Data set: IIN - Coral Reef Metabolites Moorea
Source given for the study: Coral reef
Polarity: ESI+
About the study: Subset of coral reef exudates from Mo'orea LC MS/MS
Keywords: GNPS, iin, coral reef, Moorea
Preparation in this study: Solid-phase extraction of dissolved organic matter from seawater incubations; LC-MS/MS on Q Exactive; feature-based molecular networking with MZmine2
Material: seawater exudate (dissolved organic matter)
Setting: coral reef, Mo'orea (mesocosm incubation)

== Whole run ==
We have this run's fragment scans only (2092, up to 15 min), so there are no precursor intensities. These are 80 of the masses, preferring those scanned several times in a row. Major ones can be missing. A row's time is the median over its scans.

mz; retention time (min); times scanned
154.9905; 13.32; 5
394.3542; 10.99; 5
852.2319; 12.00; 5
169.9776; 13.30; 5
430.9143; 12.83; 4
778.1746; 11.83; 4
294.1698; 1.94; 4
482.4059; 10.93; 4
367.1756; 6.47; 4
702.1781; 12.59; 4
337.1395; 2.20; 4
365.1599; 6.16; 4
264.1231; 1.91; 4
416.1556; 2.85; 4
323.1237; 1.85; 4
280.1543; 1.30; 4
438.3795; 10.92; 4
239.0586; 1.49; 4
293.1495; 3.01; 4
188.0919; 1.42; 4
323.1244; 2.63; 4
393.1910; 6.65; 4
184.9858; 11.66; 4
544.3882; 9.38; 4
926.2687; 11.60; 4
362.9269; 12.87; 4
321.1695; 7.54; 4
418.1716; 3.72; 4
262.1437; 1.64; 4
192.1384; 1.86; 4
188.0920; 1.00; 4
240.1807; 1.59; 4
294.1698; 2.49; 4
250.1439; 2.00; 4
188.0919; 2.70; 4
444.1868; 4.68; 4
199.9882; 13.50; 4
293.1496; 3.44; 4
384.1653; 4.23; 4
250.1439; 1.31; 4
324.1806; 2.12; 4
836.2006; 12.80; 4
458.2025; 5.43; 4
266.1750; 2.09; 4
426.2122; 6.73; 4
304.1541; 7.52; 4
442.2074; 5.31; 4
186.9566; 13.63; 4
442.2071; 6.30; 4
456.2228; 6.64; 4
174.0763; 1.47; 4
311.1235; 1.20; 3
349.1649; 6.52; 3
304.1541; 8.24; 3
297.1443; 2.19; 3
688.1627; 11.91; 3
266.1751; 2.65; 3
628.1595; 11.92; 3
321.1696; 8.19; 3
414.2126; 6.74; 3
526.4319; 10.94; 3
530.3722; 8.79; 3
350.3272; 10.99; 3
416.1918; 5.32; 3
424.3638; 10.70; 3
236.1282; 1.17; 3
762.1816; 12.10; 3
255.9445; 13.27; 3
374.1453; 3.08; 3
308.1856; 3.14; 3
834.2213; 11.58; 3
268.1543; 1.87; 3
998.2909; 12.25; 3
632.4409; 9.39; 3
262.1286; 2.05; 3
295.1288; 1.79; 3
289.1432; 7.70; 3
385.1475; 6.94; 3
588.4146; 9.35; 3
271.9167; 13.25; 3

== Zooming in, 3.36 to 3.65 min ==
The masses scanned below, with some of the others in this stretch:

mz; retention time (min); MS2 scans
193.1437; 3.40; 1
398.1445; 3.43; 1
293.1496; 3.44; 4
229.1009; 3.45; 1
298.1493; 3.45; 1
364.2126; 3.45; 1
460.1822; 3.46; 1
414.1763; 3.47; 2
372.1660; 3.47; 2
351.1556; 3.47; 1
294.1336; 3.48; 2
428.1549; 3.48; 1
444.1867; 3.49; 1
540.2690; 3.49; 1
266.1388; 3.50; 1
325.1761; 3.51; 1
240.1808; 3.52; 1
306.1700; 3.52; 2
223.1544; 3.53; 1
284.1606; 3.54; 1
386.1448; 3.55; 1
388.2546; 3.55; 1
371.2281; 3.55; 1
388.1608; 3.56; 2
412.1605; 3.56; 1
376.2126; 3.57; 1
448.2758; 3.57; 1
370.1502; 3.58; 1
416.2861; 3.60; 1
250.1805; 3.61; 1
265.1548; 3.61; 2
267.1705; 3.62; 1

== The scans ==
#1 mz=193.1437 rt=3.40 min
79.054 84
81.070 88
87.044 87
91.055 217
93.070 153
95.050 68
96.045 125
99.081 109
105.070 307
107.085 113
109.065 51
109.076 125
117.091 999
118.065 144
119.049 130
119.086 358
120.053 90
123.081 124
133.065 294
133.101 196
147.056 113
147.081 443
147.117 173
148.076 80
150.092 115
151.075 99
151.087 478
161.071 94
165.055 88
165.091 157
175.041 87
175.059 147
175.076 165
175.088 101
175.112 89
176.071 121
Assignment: Likely formula C9H20O4 ([M+H]+, ion C9H21O4+).

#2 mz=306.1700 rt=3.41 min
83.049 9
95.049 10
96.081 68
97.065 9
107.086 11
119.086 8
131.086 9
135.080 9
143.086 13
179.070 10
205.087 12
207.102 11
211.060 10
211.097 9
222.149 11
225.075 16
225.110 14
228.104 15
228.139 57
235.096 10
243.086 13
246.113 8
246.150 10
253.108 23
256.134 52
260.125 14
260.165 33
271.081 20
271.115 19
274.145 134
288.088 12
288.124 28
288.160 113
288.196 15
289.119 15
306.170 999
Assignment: Mass differences fit H2O to 288.160, CH2O2 to 260.165. Likely formula C17H23NO4 ([M+H]+, ion C17H24NO4+).

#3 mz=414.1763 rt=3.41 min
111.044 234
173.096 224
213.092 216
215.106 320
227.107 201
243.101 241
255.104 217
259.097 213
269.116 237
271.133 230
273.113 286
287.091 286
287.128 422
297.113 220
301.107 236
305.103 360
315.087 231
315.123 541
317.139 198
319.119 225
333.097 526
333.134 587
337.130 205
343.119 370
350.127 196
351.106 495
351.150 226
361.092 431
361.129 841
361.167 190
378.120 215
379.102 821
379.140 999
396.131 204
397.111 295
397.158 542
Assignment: Mass differences fit H2O + NH3 to 379.140. Small ions: 111.044 C6H7O2+.

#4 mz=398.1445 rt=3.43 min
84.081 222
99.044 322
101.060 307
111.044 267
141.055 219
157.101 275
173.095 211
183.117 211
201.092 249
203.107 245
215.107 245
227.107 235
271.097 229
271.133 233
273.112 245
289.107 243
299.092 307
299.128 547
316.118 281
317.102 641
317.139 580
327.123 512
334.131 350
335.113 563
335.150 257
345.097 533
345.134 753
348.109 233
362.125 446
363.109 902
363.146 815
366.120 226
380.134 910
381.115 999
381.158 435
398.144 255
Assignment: Mass differences fit H2O to 380.134, 2 H2O to 362.125. The ion is C18H24NO9+.

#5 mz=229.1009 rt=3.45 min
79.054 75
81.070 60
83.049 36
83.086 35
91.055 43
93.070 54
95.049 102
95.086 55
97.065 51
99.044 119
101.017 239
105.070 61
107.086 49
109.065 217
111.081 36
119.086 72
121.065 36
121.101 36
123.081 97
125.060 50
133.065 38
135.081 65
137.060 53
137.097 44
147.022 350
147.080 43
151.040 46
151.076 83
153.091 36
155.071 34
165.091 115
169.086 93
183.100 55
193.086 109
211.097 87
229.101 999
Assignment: Tentative composition C10H17N2O2S+.

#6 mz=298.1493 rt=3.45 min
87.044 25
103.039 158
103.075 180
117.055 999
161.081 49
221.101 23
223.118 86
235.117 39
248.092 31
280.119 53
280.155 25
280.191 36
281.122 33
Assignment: Tentatively COC(=O)COCCOCCOCCOCC(=O)O (C11H20O8, [M+NH4]+). Class: Carboxylic acids and derivatives.
Ranked candidates for C11H20O8 [M+NH4]+: COC(=O)COCCOCCOCCOCC(=O)O (57%); other (43%)

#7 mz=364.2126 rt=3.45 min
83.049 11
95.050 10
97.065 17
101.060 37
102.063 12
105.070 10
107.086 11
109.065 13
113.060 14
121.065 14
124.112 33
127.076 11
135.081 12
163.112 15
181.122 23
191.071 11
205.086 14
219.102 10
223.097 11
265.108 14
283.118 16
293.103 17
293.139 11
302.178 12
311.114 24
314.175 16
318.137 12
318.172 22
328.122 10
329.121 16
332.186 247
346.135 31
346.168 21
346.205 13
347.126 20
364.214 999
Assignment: Mass differences fit CH4O to 332.186. Likely formula C20H29NO5 ([M+H]+, ion C20H30NO5+).

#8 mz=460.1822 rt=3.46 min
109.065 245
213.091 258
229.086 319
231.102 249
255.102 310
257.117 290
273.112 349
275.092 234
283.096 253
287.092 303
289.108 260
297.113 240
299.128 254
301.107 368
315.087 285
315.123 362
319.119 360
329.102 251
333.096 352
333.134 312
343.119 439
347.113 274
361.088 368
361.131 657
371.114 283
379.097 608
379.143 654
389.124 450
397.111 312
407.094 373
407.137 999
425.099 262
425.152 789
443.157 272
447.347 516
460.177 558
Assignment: Mass differences fit NH3 to 443.157. Small ions: 109.065 C7H9O+.

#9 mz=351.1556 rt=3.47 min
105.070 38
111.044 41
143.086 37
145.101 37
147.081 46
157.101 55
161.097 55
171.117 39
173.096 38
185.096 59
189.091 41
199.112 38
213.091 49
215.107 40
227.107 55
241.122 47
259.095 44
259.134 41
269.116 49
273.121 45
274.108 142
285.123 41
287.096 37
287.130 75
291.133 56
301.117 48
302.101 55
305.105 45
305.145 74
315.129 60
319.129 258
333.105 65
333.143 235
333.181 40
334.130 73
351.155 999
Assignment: Mass differences fit CH4O to 319.129. Tentative composition C17H23N2O6+.

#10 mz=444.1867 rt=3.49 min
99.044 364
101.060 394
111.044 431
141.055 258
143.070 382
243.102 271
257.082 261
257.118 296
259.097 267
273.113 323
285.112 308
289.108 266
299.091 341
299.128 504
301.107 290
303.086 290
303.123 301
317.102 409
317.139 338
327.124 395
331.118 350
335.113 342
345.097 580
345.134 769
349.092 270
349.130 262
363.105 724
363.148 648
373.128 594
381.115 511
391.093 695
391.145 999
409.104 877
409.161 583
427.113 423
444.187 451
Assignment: Likely formula C20H26O10 ([M+NH4]+, ion C20H30NO10+).

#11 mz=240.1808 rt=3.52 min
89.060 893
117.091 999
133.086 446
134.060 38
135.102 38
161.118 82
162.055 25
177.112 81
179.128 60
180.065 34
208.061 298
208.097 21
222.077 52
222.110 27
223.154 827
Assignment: Mass differences fit NH3 to 223.154. Tentatively 3,6,9,12-Tetraoxatetradecan-1-ol, CCOCCOCCOCCOCCO (C10H22O5, [M+NH4]+). Class: Organooxygen compounds.
Ranked candidates for C10H22O5 [M+NH4]+: 3,6,9,12-Tetraoxatetradecan-1-ol, CCOCCOCCOCCOCCO (69%); other (31%)

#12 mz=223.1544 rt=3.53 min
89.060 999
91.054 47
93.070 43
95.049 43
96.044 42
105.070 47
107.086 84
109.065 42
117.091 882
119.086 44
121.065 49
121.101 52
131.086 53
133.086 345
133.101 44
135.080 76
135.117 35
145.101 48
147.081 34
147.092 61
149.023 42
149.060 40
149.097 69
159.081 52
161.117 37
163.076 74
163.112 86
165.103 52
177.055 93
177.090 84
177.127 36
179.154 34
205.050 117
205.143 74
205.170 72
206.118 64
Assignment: Appears at about the same time as scan 11, and together they fit one molecule, C10H22O5, as [M+NH4]+ there and [M+H]+ here. Tentatively 3,6,9,12-Tetraoxatetradecan-1-ol, CCOCCOCCOCCOCCO (C10H22O5, [M+H]+). Class: Organooxygen compounds.
Ranked candidates for C10H22O5 [M+H]+: 3,6,9,12-Tetraoxatetradecan-1-ol, CCOCCOCCOCCOCCO (56%); other (44%)

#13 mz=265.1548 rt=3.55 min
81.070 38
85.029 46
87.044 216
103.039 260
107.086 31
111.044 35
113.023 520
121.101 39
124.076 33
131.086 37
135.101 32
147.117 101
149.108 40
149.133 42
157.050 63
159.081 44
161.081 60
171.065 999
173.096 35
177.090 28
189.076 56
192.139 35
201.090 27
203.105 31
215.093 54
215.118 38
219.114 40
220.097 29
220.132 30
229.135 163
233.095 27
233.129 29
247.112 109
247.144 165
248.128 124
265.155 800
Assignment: Mass differences fit NH3 to 248.128, H2O to 247.144, 2 H2O to 229.135. Tentative composition C14H21N2O3+.

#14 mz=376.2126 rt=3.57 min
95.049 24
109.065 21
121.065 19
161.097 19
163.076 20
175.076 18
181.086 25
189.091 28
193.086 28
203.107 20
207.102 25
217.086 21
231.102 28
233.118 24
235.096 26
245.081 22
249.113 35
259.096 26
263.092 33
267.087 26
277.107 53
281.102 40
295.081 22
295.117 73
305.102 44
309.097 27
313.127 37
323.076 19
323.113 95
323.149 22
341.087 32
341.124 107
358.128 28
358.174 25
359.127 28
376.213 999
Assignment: Small ions: 121.065 C8H9O+, 109.065 C7H9O+, 95.049 C6H7O+.

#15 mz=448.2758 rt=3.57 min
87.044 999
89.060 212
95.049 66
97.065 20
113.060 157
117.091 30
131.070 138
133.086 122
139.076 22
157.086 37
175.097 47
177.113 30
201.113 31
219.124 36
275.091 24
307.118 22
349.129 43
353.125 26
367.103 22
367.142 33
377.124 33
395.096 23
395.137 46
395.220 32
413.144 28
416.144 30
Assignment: Tentative composition C18H42NO11+.

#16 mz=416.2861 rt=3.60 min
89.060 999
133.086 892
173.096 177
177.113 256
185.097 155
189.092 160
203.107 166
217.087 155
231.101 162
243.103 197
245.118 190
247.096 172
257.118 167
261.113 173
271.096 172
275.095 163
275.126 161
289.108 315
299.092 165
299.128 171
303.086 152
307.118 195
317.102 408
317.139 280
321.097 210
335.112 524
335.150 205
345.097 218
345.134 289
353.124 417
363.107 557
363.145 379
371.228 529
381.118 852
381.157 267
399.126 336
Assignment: Mass differences fit C2H7N to 371.228. Tentative composition C18H42NO9+. This scan alone may not settle the call. Much of the strong signal is not assigned to this ion.

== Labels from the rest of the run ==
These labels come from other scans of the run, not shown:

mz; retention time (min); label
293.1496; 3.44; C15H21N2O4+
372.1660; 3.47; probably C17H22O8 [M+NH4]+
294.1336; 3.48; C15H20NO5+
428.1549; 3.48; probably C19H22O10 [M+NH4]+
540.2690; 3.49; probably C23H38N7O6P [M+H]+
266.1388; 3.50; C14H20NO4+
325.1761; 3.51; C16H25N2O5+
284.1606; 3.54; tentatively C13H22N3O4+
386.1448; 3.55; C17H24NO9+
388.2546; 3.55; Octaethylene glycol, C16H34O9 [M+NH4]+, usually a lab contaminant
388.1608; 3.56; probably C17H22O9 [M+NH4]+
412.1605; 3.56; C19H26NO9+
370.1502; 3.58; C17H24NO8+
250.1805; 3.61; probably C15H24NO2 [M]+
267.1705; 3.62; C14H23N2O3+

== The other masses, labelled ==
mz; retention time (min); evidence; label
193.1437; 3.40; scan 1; probably C9H20O4 [M+H]+
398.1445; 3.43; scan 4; C18H24NO9+
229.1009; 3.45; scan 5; tentatively C10H17N2O2S+
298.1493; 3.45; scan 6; tentatively COC(=O)COCCOCCOCCOCC(=O)O, C11H20O8 [M+NH4]+, usually a lab contaminant
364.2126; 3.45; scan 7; probably C20H29NO5 [M+H]+
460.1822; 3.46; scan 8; no label
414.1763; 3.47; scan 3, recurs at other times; no label (perhaps background, or a peak's tail)
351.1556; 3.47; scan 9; tentatively C17H23N2O6+
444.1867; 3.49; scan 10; probably C20H26O10 [M+NH4]+
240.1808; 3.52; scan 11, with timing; probably [M+NH4]+ of the molecule that gives 223.1544 (tentatively 3,6,9,12-Tetraoxatetradecan-1-ol), usually a lab contaminant
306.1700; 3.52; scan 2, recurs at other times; probably C17H23NO4 [M+H]+ (perhaps background, or a peak's tail)
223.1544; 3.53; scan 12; tentatively 3,6,9,12-Tetraoxatetradecan-1-ol, C10H22O5 [M+H]+, usually a lab contaminant
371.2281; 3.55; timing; probably [M+H]+ of the molecule that gives 388.2546 (Octaethylene glycol), usually a lab contaminant
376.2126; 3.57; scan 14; no label
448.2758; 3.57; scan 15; tentatively C18H42NO11+
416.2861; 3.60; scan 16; tentatively C18H42NO9+ (the spectrum may be mixed), in a PEG-type series, so probably a contaminant
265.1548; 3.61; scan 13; tentatively C14H21N2O3+

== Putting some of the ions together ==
- At 3.53 min, 2 masses probably come from one molecule, tentatively 3,6,9,12-Tetraoxatetradecan-1-ol (C10H22O5), usually a lab contaminant: 223.1544 [M+H]+ and 240.1808 [M+NH4]+.
- At 3.55 min, 2 masses probably come from one molecule, Octaethylene glycol (C16H34O9), usually a lab contaminant: 388.2546 [M+NH4]+ and 371.2281 [M+H]+.